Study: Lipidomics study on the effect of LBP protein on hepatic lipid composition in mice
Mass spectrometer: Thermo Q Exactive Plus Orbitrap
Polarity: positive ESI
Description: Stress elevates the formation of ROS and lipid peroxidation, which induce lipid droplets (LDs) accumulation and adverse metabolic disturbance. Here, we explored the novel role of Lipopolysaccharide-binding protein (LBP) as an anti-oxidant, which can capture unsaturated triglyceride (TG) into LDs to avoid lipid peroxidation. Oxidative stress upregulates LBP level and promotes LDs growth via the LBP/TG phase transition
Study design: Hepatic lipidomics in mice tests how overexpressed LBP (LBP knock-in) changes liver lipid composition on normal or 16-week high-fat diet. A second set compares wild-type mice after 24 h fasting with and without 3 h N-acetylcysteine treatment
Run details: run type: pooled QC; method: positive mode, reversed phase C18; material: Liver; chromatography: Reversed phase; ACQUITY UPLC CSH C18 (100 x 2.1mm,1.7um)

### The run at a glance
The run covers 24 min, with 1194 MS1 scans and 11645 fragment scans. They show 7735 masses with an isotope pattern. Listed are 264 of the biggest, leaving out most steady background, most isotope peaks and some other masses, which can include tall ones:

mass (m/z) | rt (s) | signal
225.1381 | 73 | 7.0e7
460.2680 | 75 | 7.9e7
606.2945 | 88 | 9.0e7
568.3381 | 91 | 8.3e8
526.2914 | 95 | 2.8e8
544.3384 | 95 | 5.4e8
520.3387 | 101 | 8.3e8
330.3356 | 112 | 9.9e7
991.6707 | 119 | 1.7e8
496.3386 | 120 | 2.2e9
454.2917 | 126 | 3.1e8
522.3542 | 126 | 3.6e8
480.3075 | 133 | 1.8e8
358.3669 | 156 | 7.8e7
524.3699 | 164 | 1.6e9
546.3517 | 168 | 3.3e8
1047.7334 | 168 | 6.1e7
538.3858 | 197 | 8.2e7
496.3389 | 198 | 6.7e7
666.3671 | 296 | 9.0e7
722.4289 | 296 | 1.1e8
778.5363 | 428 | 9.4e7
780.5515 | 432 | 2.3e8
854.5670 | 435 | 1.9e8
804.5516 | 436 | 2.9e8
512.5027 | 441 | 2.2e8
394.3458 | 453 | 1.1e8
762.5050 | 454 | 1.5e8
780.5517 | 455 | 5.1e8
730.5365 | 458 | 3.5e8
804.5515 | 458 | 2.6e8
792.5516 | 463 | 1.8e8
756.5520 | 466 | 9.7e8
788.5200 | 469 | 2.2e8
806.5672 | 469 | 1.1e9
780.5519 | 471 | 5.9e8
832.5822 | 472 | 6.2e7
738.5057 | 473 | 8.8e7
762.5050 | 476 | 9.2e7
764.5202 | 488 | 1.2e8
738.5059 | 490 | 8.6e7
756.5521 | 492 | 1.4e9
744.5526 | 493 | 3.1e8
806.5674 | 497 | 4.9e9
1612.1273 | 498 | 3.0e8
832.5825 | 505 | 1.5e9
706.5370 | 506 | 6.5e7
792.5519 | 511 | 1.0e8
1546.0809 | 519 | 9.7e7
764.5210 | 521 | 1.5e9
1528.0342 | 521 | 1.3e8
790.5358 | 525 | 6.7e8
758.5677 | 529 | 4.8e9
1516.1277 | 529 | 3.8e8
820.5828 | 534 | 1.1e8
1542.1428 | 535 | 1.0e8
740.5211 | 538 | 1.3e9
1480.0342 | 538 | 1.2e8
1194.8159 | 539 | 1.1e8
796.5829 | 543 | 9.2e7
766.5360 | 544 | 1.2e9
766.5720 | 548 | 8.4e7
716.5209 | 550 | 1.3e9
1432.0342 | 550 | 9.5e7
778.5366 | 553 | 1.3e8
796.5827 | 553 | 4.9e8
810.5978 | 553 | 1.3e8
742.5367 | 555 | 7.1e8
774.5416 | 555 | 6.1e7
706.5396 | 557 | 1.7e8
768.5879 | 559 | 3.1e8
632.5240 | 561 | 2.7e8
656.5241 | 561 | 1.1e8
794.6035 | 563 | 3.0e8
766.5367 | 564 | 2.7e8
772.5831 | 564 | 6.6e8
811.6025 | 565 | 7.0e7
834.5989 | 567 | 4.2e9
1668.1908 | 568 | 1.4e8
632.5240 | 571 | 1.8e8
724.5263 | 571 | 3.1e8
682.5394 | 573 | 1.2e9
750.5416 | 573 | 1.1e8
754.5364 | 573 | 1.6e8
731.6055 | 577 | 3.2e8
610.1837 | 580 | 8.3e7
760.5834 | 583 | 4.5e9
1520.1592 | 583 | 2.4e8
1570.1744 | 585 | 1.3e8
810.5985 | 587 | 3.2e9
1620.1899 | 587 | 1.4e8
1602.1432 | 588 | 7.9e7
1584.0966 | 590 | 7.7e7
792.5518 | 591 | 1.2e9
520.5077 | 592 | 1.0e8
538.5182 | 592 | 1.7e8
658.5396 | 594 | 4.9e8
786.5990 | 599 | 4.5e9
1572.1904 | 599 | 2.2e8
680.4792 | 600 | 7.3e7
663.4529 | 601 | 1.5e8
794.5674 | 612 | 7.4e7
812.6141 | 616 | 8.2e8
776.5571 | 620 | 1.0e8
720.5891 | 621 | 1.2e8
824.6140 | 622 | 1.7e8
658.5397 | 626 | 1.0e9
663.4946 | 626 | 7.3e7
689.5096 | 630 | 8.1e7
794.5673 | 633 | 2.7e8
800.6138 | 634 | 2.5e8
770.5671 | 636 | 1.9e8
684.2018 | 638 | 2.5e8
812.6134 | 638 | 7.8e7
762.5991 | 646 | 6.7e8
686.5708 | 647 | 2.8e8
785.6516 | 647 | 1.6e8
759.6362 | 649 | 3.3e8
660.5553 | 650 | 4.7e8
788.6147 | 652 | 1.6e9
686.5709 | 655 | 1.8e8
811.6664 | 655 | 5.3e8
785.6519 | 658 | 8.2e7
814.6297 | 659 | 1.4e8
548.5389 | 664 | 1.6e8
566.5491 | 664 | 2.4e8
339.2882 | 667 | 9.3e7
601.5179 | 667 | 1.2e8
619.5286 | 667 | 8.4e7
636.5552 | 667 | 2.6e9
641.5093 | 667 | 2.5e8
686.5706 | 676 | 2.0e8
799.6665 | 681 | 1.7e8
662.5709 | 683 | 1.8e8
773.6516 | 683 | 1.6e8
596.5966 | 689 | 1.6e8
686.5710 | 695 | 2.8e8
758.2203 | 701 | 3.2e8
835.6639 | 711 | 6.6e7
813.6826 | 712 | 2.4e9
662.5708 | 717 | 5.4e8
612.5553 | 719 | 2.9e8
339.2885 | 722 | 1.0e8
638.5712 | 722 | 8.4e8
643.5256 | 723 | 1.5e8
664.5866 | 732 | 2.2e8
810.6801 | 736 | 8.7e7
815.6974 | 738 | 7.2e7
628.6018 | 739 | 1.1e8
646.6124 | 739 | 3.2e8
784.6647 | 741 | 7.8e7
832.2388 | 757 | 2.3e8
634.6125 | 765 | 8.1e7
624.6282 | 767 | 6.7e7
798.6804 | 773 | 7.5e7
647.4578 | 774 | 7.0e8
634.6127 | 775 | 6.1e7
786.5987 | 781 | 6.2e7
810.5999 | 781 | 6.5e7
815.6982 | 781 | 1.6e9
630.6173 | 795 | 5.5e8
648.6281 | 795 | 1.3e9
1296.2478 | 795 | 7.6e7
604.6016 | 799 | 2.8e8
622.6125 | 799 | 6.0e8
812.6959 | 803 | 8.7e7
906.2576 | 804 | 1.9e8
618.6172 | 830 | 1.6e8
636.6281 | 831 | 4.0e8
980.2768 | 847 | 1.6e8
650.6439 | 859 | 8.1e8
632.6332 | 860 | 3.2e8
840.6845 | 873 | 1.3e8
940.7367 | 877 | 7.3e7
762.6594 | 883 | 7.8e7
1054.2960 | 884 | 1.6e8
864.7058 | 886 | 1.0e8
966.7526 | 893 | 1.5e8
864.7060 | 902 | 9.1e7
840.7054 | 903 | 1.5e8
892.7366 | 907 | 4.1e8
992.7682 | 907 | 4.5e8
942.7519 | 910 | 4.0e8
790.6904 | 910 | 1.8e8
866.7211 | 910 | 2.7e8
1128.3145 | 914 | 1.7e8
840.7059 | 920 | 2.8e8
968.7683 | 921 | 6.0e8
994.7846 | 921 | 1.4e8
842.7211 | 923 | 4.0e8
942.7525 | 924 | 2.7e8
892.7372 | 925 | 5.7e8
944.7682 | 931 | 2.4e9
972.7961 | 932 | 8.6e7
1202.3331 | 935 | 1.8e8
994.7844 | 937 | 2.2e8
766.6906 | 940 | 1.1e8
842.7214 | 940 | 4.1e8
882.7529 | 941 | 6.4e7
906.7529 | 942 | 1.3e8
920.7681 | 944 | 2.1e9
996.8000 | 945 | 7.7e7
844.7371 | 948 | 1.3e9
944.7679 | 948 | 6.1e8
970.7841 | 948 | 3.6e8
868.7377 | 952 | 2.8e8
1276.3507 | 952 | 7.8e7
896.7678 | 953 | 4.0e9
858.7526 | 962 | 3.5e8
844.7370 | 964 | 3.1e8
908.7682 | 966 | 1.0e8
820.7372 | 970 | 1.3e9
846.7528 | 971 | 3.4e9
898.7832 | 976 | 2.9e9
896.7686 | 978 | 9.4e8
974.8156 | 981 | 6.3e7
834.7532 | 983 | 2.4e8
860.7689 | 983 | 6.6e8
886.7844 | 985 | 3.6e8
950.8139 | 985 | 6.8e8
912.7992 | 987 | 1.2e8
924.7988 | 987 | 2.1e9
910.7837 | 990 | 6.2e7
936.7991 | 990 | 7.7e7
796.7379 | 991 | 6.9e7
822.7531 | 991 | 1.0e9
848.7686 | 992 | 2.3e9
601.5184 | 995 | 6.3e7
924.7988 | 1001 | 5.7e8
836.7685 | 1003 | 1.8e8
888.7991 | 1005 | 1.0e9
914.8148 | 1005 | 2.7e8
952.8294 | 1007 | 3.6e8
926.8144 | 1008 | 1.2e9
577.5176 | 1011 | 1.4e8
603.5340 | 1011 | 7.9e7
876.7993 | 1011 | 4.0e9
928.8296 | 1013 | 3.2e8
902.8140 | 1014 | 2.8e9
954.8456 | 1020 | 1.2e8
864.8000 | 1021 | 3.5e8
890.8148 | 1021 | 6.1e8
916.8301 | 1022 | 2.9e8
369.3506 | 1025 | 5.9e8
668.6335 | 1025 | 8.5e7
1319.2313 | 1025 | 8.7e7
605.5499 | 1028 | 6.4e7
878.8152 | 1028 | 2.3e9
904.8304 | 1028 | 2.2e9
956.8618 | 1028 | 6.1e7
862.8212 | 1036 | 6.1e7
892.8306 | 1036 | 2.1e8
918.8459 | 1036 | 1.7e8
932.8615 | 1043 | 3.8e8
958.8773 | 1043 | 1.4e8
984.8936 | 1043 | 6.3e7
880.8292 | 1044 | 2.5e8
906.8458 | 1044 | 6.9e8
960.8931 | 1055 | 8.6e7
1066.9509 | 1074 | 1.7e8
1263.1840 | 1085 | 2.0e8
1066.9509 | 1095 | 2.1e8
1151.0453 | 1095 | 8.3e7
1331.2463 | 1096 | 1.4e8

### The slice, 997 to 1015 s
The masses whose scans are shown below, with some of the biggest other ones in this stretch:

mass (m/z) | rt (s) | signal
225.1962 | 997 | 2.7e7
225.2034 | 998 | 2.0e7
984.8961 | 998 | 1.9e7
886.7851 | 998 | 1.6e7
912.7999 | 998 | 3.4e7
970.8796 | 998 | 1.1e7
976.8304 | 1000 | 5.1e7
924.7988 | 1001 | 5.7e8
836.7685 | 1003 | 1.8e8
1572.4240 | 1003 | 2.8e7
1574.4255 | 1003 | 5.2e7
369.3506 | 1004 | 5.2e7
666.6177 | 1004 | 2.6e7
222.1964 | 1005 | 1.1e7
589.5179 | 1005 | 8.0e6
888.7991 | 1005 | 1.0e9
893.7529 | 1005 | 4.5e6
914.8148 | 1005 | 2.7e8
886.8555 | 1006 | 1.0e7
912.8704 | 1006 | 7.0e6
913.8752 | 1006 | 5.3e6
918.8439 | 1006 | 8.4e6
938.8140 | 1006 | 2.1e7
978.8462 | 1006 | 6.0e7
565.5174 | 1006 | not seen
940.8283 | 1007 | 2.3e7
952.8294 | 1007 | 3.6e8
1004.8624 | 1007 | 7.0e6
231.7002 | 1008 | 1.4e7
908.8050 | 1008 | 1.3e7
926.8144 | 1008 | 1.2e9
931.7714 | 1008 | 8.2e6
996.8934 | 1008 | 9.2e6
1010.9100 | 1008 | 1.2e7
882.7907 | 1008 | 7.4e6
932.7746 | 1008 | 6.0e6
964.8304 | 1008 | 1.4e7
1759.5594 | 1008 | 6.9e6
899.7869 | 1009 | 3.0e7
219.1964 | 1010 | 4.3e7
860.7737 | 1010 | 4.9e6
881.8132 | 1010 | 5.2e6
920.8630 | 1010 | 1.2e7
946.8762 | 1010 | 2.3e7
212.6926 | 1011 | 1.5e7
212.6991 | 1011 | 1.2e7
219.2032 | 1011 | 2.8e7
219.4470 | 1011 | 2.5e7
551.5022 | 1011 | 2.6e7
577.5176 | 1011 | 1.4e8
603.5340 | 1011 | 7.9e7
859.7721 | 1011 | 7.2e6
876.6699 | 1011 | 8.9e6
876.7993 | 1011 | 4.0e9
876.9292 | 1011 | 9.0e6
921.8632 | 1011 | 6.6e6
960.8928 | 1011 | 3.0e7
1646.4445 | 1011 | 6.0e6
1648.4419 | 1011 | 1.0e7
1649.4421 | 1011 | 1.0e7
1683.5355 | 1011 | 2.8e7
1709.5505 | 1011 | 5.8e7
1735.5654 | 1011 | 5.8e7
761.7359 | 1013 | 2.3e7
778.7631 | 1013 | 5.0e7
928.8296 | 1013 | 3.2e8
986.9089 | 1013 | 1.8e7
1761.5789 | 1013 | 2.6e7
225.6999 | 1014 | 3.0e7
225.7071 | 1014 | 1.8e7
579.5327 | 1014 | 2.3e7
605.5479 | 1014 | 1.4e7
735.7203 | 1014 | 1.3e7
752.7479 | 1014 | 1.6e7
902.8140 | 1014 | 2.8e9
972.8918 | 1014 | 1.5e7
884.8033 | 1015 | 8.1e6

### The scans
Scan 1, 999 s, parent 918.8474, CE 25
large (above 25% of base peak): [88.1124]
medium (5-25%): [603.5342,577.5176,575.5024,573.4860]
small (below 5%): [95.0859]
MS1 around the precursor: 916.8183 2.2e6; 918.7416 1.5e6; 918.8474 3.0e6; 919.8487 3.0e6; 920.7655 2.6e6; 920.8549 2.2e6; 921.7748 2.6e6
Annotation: Ion formula probably C58H112NO6+. Estimated probability 0.75.
Peaks:
- m/z 603.5342 C39H71O4+
- m/z 577.5176 C37H69O4+
- m/z 575.5024 C37H67O4+
- m/z 95.0859 C7H11+

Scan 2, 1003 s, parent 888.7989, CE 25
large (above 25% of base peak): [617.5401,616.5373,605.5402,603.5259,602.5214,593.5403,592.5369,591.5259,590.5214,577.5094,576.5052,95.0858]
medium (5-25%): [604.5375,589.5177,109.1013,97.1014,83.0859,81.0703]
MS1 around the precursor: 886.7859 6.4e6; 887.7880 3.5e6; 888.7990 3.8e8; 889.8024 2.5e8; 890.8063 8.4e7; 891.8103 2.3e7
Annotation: Composition C56H106NO6+; not identified further.

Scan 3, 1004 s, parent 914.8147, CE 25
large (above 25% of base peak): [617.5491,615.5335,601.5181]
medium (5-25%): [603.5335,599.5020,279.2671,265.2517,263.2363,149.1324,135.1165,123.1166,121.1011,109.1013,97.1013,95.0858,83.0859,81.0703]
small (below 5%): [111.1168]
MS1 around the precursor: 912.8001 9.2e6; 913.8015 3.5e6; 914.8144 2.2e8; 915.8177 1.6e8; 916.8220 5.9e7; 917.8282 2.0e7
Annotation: [M+NH4]+ of TG 55:4, C58H104O6 (rule-based lipid annotation). Sum composition; the individual chains are not resolved.
Peaks:
- m/z 617.5491 C40H73O4+
- m/z 615.5335 C40H71O4+
- m/z 603.5335 C39H71O4+
- m/z 601.5181 C39H69O4+
- m/z 599.5020 C39H67O4+
- m/z 263.2363 C18H31O+
- m/z 149.1324 C11H17+
- m/z 135.1165 C10H15+
- m/z 123.1166 C9H15+
- m/z 121.1011 C9H13+
- m/z 111.1168 C8H15+
- m/z 109.1013 C8H13+
- m/z 97.1013 C7H13+
- m/z 95.0858 C7H11+
- m/z 83.0859 C6H11+
- m/z 81.0703 C6H9+

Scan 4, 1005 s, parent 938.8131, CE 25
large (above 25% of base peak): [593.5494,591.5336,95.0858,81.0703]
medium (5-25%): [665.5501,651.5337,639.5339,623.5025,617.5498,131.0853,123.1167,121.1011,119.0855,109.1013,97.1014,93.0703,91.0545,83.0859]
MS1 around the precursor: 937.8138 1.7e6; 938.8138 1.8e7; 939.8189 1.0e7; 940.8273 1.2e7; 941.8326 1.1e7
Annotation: Likely formula C60H104O6 ([M+NH4]+, ion C60H108NO6+). Estimated probability 0.95. Likely class: Glycerolipids.
Peaks:
- m/z 665.5501 C44H73O4+
- m/z 651.5337 C43H71O4+
- m/z 639.5339 C42H71O4+
- m/z 623.5025 C41H67O4+
- m/z 617.5498 C40H73O4+
- m/z 593.5494 C38H73O4+
- m/z 591.5336 C38H71O4+
- m/z 131.0853 C10H11+
- m/z 123.1167 C9H15+
- m/z 121.1011 C9H13+
- m/z 119.0855 C9H11+
- m/z 109.1013 C8H13+
- m/z 97.1014 C7H13+
- m/z 95.0858 C7H11+
- m/z 93.0703 C7H9+
- m/z 91.0545 C7H7+
- m/z 83.0859 C6H11+
- m/z 81.0703 C6H9+

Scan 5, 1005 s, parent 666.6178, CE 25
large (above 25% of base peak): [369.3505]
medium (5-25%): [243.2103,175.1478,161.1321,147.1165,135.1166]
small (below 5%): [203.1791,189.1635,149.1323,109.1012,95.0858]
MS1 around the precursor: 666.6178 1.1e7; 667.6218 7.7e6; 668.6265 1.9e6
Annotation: cholesteryl ester; CE 18:2; C45H76O2; [M+NH4]+.
Peaks:
- m/z 243.2103 C18H27+
- m/z 203.1791 C15H23+
- m/z 189.1635 C14H21+
- m/z 175.1478 C13H19+
- m/z 161.1321 C12H17+
- m/z 149.1323 C11H17+
- m/z 147.1165 C11H15+
- m/z 135.1166 C10H15+
- m/z 109.1012 C8H13+
- m/z 95.0858 C7H11+

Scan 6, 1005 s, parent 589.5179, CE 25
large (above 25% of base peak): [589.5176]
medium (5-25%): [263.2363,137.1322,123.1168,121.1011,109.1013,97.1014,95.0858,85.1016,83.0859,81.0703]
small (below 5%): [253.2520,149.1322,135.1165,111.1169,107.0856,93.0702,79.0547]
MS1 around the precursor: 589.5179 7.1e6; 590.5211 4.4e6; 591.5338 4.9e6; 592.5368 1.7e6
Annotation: Comes out with scan 2, whose fragments include this mass, so it may be a piece formed before the scan. From this scan alone: Composition C38H69O4+; not identified further. Estimated probability 0.92.
Peaks:
- m/z 589.5176 precursor
- m/z 263.2363 C18H31O+
- m/z 253.2520 C17H33O+
- m/z 149.1322 C11H17+
- m/z 137.1322 C10H17+
- m/z 135.1165 C10H15+
- m/z 123.1168 C9H15+
- m/z 121.1011 C9H13+
- m/z 111.1169 C8H15+
- m/z 109.1013 C8H13+
- m/z 107.0856 C8H11+
- m/z 97.1014 C7H13+
- m/z 95.0858 C7H11+
- m/z 93.0702 C7H9+
- m/z 85.1016 C6H13+
- m/z 83.0859 C6H11+
- m/z 81.0703 C6H9+
- m/z 79.0547 C6H7+

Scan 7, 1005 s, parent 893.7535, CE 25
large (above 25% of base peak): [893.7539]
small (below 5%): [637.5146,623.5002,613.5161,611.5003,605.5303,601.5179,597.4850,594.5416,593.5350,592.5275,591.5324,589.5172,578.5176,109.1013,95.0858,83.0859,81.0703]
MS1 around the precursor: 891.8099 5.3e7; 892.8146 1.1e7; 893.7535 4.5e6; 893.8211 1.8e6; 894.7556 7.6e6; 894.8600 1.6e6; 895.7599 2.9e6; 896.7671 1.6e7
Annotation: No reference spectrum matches. Formula: undetermined. Fragments with one fitting formula: 109.1013 C8H13+, 95.0858 C7H11+, 83.0859 C6H11+, 81.0703 C6H9+.

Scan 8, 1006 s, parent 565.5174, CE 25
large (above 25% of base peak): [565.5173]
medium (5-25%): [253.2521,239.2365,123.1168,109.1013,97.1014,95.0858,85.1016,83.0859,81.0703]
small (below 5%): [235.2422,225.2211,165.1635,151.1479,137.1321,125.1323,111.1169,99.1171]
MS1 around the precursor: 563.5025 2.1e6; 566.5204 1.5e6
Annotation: Composition C36H69O4+; not identified further. Estimated probability 1.00.
Peaks:
- m/z 565.5173 precursor
- m/z 253.2521 C17H33O+
- m/z 239.2365 C16H31O+
- m/z 235.2422 C17H31+
- m/z 225.2211 C15H29O+
- m/z 165.1635 C12H21+
- m/z 151.1479 C11H19+
- m/z 137.1321 C10H17+
- m/z 125.1323 C9H17+
- m/z 123.1168 C9H15+
- m/z 111.1169 C8H15+
- m/z 109.1013 C8H13+
- m/z 99.1171 C7H15+
- m/z 97.1014 C7H13+
- m/z 95.0858 C7H11+
- m/z 85.1016 C6H13+
- m/z 83.0859 C6H11+
- m/z 81.0703 C6H9+

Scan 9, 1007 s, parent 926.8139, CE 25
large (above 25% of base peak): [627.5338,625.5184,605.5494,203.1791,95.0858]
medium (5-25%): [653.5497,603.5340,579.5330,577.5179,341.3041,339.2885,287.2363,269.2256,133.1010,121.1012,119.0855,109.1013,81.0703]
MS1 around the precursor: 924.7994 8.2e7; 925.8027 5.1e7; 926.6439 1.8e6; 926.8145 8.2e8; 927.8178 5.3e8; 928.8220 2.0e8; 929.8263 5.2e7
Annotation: Level 3: TG 56:5 | C59H104O6 | [M+NH4]+.
Peaks:
- m/z 653.5497 C43H73O4+
- m/z 627.5338 C41H71O4+
- m/z 625.5184 C41H69O4+
- m/z 605.5494 C39H73O4+
- m/z 603.5340 C39H71O4+
- m/z 577.5179 C37H69O4+
- m/z 341.3041 C21H41O3+
- m/z 339.2885 C21H39O3+
- m/z 287.2363 C20H31O+
- m/z 203.1791 C15H23+
- m/z 133.1010 C10H13+
- m/z 121.1012 C9H13+
- m/z 119.0855 C9H11+
- m/z 109.1013 C8H13+
- m/z 95.0858 C7H11+
- m/z 81.0703 C6H9+

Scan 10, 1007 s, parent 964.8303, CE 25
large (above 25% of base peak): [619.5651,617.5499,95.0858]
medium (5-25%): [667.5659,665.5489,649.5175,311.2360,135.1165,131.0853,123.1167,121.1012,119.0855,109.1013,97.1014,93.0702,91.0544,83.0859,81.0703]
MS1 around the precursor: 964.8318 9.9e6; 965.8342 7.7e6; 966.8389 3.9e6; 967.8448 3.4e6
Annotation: Lipid: TG 59:7 (C62H106O6, [M+NH4]+).
Peaks:
- m/z 667.5659 C44H75O4+
- m/z 665.5489 C44H73O4+
- m/z 649.5175 C43H69O4+
- m/z 619.5651 C40H75O4+
- m/z 617.5499 C40H73O4+
- m/z 135.1165 C10H15+
- m/z 131.0853 C10H11+
- m/z 123.1167 C9H15+
- m/z 121.1012 C9H13+
- m/z 119.0855 C9H11+
- m/z 109.1013 C8H13+
- m/z 97.1014 C7H13+
- m/z 95.0858 C7H11+
- m/z 93.0702 C7H9+
- m/z 91.0544 C7H7+
- m/z 83.0859 C6H11+
- m/z 81.0703 C6H9+

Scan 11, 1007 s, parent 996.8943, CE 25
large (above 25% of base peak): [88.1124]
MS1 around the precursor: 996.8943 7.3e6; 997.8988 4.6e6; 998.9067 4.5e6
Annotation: Ion formula probably C64H118NO6+. This scan alone may not settle the call. Estimated probability 0.80.

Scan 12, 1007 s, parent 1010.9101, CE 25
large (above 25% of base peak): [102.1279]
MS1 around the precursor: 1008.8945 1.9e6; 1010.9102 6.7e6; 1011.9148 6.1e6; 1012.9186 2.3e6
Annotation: Ion formula probably C65H120NO6+. This scan alone may not settle the call. Estimated probability 0.70.

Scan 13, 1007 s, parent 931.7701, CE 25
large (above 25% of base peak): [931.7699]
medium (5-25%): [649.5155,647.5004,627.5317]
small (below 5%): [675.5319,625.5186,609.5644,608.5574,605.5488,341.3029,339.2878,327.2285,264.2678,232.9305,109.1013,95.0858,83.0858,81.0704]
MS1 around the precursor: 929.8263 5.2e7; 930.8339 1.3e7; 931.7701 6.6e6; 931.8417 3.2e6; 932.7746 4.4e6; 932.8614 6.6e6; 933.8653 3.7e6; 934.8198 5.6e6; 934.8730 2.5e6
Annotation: Elutes with scan 9, and together they fit one molecule, C59H104O6, as [M+NH4]+ there and [M+Na]+ here. That would make the ion C59H104NaO6+.
Peaks:
- m/z 931.7699 precursor
- m/z 675.5319 C43H72NaO4+
- m/z 649.5155 C41H70NaO4+
- m/z 647.5004 C41H68NaO4+
- m/z 627.5317 C39H72NaO4+
- m/z 339.2878 C19H40NaO3+
- m/z 327.2285 C20H32NaO2+
- m/z 109.1013 C8H13+
- m/z 95.0858 C7H11+
- m/z 83.0858 C6H11+
- m/z 81.0704 C6H9+

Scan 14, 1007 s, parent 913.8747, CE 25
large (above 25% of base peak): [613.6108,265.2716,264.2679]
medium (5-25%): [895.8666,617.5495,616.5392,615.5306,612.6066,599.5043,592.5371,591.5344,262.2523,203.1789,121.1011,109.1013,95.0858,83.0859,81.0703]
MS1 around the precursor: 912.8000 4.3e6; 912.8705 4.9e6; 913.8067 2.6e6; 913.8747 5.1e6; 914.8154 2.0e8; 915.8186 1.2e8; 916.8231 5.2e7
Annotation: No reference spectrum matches. Formula: undetermined. Losses from the precursor: H2O to 895.8666. Fragments with one fitting formula: 121.1011 C9H13+, 109.1013 C8H13+, 95.0858 C7H11+, 83.0859 C6H11+, 81.0703 C6H9+.

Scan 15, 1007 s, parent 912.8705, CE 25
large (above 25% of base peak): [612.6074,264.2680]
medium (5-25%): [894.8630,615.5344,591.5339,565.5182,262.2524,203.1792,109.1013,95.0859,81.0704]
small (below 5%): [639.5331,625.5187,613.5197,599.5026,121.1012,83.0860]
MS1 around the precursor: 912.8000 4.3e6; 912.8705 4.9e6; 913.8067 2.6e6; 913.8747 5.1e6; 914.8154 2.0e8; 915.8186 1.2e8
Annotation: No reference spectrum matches. Formula: undetermined. Fragments with one fitting formula: 109.1013 C8H13+, 95.0859 C7H11+, 81.0704 C6H9+.

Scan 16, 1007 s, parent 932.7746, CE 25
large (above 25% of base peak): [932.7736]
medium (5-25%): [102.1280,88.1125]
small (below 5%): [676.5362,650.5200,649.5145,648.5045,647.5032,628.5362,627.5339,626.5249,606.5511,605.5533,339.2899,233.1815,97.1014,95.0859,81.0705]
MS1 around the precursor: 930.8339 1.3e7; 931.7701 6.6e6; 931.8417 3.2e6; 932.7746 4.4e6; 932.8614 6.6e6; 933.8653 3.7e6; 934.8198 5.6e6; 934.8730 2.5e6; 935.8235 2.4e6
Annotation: Composition C59H104NaO6+; not identified further. The selected precursor is its M+1 isotope peak. The spectrum may be mixed.

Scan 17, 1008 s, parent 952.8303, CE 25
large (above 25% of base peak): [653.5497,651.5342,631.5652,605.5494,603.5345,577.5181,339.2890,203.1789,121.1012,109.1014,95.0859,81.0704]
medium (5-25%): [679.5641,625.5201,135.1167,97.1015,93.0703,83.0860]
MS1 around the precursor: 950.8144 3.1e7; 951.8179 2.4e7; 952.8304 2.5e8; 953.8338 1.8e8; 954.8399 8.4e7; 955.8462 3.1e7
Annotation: Lipid: TG 58:6 (C61H106O6, [M+NH4]+).
Peaks:
- m/z 679.5641 C45H75O4+
- m/z 653.5497 C43H73O4+
- m/z 651.5342 C43H71O4+
- m/z 631.5652 C41H75O4+
- m/z 625.5201 C41H69O4+
- m/z 605.5494 C39H73O4+
- m/z 603.5345 C39H71O4+
- m/z 577.5181 C37H69O4+
- m/z 339.2890 C21H39O3+
- m/z 203.1789 C15H23+
- m/z 135.1167 C10H15+
- m/z 121.1012 C9H13+
- m/z 109.1014 C8H13+
- m/z 97.1015 C7H13+
- m/z 95.0859 C7H11+
- m/z 93.0703 C7H9+
- m/z 83.0860 C6H11+
- m/z 81.0704 C6H9+

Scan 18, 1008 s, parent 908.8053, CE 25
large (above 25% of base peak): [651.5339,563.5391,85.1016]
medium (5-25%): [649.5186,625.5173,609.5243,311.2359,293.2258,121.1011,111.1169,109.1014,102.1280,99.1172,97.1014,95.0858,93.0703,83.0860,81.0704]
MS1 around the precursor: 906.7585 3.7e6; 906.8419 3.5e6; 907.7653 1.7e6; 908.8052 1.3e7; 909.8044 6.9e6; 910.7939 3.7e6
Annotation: Likely formula C59H102O5 ([M+NH4]+, ion C59H106NO5+). Estimated probability 0.89. Likely class: Glycerolipids.
Peaks:
- m/z 651.5339 C43H71O4+
- m/z 625.5173 C41H69O4+
- m/z 609.5243 C41H69O3+
- m/z 563.5391 C37H71O3+
- m/z 293.2258 C22H29+
- m/z 121.1011 C9H13+
- m/z 111.1169 C8H15+
- m/z 109.1014 C8H13+
- m/z 99.1172 C7H15+
- m/z 97.1014 C7H13+
- m/z 95.0858 C7H11+
- m/z 93.0703 C7H9+
- m/z 85.1016 C6H13+
- m/z 83.0860 C6H11+
- m/z 81.0704 C6H9+

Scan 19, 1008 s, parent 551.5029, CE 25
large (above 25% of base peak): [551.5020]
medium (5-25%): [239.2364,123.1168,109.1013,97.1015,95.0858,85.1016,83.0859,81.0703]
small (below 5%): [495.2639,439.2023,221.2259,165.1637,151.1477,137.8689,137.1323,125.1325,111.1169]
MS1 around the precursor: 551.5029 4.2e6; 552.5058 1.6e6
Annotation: Ion formula probably C35H67O4+. Estimated probability 0.70. Likely class: Glycerolipids.
Peaks:
- m/z 551.5020 precursor
- m/z 239.2364 C16H31O+
- m/z 221.2259 C16H29+
- m/z 165.1637 C12H21+
- m/z 151.1477 C11H19+
- m/z 137.1323 C10H17+
- m/z 125.1325 C9H17+
- m/z 123.1168 C9H15+
- m/z 111.1169 C8H15+
- m/z 109.1013 C8H13+
- m/z 97.1015 C7H13+
- m/z 95.0858 C7H11+
- m/z 85.1016 C6H13+
- m/z 83.0859 C6H11+
- m/z 81.0703 C6H9+

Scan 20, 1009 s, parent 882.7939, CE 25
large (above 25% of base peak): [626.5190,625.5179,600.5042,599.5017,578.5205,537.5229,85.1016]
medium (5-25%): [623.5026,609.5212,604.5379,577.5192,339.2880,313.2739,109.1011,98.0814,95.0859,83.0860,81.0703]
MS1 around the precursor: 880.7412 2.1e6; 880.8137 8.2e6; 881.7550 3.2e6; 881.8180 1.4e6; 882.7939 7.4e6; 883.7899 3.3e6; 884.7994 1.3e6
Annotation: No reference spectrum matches. Formula: undetermined. Fragments with one fitting formula: 109.1011 C8H13+, 95.0859 C7H11+, 85.1016 C6H13+, 83.0860 C6H11+, 81.0703 C6H9+.

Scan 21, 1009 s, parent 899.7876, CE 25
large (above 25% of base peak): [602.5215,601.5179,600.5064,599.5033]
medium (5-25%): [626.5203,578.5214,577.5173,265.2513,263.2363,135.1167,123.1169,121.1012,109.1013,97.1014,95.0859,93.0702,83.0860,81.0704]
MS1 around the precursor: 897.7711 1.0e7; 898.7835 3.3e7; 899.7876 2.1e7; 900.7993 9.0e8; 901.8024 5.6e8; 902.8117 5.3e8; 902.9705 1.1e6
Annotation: Composition C57H104NO6+; not identified further. The selected precursor is its M+1 isotope peak.

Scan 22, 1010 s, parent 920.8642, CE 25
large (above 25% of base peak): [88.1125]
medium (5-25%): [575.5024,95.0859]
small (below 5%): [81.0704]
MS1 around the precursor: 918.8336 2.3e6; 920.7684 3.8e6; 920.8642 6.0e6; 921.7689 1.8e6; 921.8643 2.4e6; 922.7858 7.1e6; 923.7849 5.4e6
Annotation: Ion formula probably C58H114NO6+. Estimated probability 0.80.
Peaks:
- m/z 95.0859 C7H11+
- m/z 81.0704 C6H9+

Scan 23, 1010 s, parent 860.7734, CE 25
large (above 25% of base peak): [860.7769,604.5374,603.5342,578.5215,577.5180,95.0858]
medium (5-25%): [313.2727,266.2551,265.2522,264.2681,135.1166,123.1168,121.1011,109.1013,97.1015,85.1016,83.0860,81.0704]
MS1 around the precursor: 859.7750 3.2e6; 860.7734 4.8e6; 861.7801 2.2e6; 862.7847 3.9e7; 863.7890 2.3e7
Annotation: Ion formula probably C55H103O6+. Estimated probability 0.87. Likely class: Glycerolipids. The selected precursor is its M+1 isotope peak.

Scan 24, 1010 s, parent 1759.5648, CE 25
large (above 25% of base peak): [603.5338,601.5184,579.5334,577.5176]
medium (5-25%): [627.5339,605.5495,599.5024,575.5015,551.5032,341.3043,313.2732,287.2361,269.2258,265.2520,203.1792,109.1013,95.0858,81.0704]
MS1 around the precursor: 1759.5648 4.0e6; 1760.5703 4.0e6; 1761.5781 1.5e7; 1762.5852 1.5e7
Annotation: Composition C112H208NO12+; not identified further. This ion alone may not settle the call. Much of the strong signal is not assigned to this ion.

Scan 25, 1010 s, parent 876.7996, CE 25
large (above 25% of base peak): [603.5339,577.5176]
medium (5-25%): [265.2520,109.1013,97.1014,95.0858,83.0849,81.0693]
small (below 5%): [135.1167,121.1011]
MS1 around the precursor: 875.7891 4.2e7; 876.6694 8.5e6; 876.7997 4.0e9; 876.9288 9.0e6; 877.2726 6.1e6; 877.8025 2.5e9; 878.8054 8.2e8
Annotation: Level 3: TG 52:2 | C55H102O6 | [M+NH4]+.
Peaks:
- m/z 603.5339 C39H71O4+
- m/z 577.5176 C37H69O4+
- m/z 265.2520 C18H33O+
- m/z 135.1167 C10H15+
- m/z 121.1011 C9H13+
- m/z 109.1013 C8H13+
- m/z 97.1014 C7H13+
- m/z 95.0858 C7H11+
- m/z 83.0849 C6H11+
- m/z 81.0693 C6H9+

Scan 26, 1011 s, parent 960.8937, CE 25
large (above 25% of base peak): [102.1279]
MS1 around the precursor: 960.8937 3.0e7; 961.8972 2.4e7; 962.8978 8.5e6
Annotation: Ion formula probably C61H118NO6+. This scan alone may not settle the call. Estimated probability 0.77.

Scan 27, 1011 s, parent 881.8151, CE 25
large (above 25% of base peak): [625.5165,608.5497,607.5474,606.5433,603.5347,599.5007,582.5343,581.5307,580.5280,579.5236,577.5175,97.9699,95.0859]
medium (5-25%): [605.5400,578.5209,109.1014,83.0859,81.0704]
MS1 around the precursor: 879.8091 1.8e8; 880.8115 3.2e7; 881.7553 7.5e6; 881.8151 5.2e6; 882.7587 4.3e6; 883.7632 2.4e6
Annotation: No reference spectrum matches. Formula: undetermined. Fragments with one fitting formula: 109.1014 C8H13+, 95.0859 C7H11+, 83.0859 C6H11+, 81.0704 C6H9+. The spectrum may be mixed.

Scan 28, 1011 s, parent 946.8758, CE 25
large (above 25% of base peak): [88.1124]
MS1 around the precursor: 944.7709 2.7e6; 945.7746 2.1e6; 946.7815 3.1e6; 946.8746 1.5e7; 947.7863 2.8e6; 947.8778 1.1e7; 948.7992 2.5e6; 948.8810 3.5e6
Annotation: Ion formula probably C60H116NO6+. Estimated probability 0.53.

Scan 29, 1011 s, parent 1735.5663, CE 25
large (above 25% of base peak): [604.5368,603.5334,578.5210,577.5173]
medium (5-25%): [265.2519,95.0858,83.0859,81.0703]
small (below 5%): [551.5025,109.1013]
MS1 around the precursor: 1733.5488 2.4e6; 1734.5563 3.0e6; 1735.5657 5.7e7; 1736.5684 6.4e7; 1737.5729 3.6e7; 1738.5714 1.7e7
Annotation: Appears at about the same time as scan 25, and together they fit one molecule, C55H102O6, as [M+NH4]+ there and [2M+NH4]+ here. The ion is then C110H208NO12+.

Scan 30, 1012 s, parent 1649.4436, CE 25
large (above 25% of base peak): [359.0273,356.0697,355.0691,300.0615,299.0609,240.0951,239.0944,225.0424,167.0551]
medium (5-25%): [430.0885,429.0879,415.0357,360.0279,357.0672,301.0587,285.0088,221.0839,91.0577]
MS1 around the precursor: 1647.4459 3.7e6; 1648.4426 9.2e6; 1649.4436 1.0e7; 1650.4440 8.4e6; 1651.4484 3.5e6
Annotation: Likely siloxane background ion. Estimated probability 0.95.

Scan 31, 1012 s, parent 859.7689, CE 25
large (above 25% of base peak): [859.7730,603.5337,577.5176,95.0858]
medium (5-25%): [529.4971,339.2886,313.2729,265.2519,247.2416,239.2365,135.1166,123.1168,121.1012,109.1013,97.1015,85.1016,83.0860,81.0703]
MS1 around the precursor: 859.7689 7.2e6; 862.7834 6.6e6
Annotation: Comes out with scan 25, and the two masses fit one molecule, C55H102O6, as [M+NH4]+ there and [M+H]+ here. So this ion is probably C55H103O6+.
Peaks:
- m/z 859.7730 precursor
- m/z 603.5337 C39H71O4+
- m/z 577.5176 C37H69O4+
- m/z 529.4971 C36H65O2+
- m/z 339.2886 C21H39O3+
- m/z 313.2729 C19H37O3+
- m/z 265.2519 C18H33O+
- m/z 247.2416 C18H31+
- m/z 239.2365 C16H31O+
- m/z 135.1166 C10H15+
- m/z 123.1168 C9H15+
- m/z 121.1012 C9H13+
- m/z 109.1013 C8H13+
- m/z 97.1015 C7H13+
- m/z 95.0858 C7H11+
- m/z 85.1016 C6H13+
- m/z 83.0860 C6H11+
- m/z 81.0703 C6H9+

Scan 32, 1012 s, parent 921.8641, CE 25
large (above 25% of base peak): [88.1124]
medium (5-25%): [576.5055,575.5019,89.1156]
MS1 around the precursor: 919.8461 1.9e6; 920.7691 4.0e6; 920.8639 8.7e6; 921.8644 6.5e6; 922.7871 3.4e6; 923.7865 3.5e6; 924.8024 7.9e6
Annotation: Ion formula probably C58H114NO6+. The selected precursor is its M+1 isotope peak. Estimated probability 0.83.

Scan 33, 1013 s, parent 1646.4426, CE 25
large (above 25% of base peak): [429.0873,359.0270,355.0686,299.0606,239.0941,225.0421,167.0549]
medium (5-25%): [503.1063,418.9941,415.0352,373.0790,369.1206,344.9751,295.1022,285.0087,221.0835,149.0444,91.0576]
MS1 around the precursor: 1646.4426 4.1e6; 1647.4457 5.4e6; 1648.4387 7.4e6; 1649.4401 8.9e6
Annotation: Likely siloxane background ion. Estimated probability 0.95.

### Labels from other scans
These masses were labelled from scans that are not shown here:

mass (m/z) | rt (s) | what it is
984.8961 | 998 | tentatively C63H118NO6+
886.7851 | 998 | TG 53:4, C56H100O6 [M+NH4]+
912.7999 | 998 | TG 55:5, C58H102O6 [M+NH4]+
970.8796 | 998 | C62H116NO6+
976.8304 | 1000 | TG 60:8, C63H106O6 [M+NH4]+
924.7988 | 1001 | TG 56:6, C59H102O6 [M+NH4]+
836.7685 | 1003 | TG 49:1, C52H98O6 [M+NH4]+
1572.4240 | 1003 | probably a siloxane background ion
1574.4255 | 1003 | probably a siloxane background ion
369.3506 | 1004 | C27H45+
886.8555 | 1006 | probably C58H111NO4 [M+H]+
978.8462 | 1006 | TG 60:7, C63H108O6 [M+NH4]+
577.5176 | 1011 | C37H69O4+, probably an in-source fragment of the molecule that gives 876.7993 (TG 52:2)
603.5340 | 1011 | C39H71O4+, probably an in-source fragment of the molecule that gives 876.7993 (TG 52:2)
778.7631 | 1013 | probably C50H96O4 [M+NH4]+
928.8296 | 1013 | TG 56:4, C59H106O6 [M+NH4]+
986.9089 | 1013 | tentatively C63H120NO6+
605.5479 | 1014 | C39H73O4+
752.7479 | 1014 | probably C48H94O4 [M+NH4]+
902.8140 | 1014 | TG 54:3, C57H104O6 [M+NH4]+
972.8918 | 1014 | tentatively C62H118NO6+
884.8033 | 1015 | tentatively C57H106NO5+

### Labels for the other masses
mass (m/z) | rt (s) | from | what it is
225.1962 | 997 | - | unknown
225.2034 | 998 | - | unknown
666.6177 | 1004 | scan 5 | CE 18:2, C45H76O2 [M+NH4]+
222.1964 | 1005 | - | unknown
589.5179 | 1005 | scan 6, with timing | C38H69O4+, probably an in-source fragment of the molecule that gives 888.7991 (C56H106NO6+)
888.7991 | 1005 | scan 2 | probably C56H106NO6+
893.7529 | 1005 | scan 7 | unknown
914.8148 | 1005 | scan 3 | TG 55:4, C58H104O6 [M+NH4]+
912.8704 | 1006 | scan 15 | unknown
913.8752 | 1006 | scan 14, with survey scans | probably an isotope peak of 912.8704
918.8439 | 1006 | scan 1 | tentatively C58H112NO6+
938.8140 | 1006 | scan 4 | probably C60H104O6 [M+NH4]+
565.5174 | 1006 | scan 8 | C36H69O4+ (not in the survey scan, so doubtful)
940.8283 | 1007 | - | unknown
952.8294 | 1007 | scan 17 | TG 58:6, C61H106O6 [M+NH4]+
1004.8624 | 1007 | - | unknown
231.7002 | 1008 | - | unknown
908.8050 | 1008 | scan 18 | probably C59H102O5 [M+NH4]+
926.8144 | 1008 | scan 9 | TG 56:5, C59H104O6 [M+NH4]+
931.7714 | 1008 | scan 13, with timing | probably [M+Na]+ of the molecule that gives 926.8144 (TG 56:5)
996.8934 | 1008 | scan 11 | tentatively C64H118NO6+
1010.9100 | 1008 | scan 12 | tentatively C65H120NO6+
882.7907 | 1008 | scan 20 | unknown
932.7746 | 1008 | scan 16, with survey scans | probably an isotope peak of 931.7714
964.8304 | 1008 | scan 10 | TG 59:7, C62H106O6 [M+NH4]+
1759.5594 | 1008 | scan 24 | probably C112H208NO12+ (the spectrum may be mixed)
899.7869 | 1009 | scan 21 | perhaps an isotope peak of C57H104NO6+
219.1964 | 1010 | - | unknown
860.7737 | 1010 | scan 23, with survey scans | probably an isotope peak of 859.7721
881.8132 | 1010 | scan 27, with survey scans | probably an isotope peak of 876.7993
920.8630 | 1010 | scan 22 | tentatively C58H114NO6+
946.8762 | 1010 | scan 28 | tentatively C60H116NO6+
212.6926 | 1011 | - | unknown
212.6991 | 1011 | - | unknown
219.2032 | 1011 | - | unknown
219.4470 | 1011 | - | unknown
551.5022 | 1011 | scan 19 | tentatively C35H67O4+
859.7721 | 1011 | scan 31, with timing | probably [M+H]+ of the molecule that gives 876.7993 (TG 52:2)
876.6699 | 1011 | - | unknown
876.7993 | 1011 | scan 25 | TG 52:2, C55H102O6 [M+NH4]+
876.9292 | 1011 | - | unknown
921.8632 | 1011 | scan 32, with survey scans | probably an isotope peak of 920.8630
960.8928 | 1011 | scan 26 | tentatively C61H118NO6+
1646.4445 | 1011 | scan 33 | probably a siloxane background ion
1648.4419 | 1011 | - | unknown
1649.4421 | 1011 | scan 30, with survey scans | probably an isotope peak of 1648.4419
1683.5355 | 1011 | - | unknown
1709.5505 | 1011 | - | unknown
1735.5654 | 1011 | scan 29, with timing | probably [2M+NH4]+ of the molecule that gives 876.7993 (TG 52:2)
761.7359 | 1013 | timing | probably [M+H]+ of the molecule that gives 778.7631 (C50H96O4)
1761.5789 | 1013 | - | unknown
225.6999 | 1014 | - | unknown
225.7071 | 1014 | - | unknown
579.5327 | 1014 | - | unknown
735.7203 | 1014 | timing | probably [M+H]+ of the molecule that gives 752.7479 (C48H94O4)

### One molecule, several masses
- At 1008 s, 2 masses probably come from one molecule, TG 56:5 (C59H104O6): 926.8144 [M+NH4]+ and 931.7714 [M+Na]+.
- At 1011 s, 5 masses probably come from one molecule, TG 52:2 (C55H102O6): 876.7993 [M+NH4]+, 859.7721 [M+H]+, 1735.5654 [2M+NH4]+, 577.5176 fragment and 603.5340 fragment.
- At 1013 s, 2 masses probably come from one molecule, C50H96O4: 778.7631 [M+NH4]+ and 761.7359 [M+H]+.
- At 1014 s, 2 masses probably come from one molecule, C48H94O4: 752.7479 [M+NH4]+ and 735.7203 [M+H]+.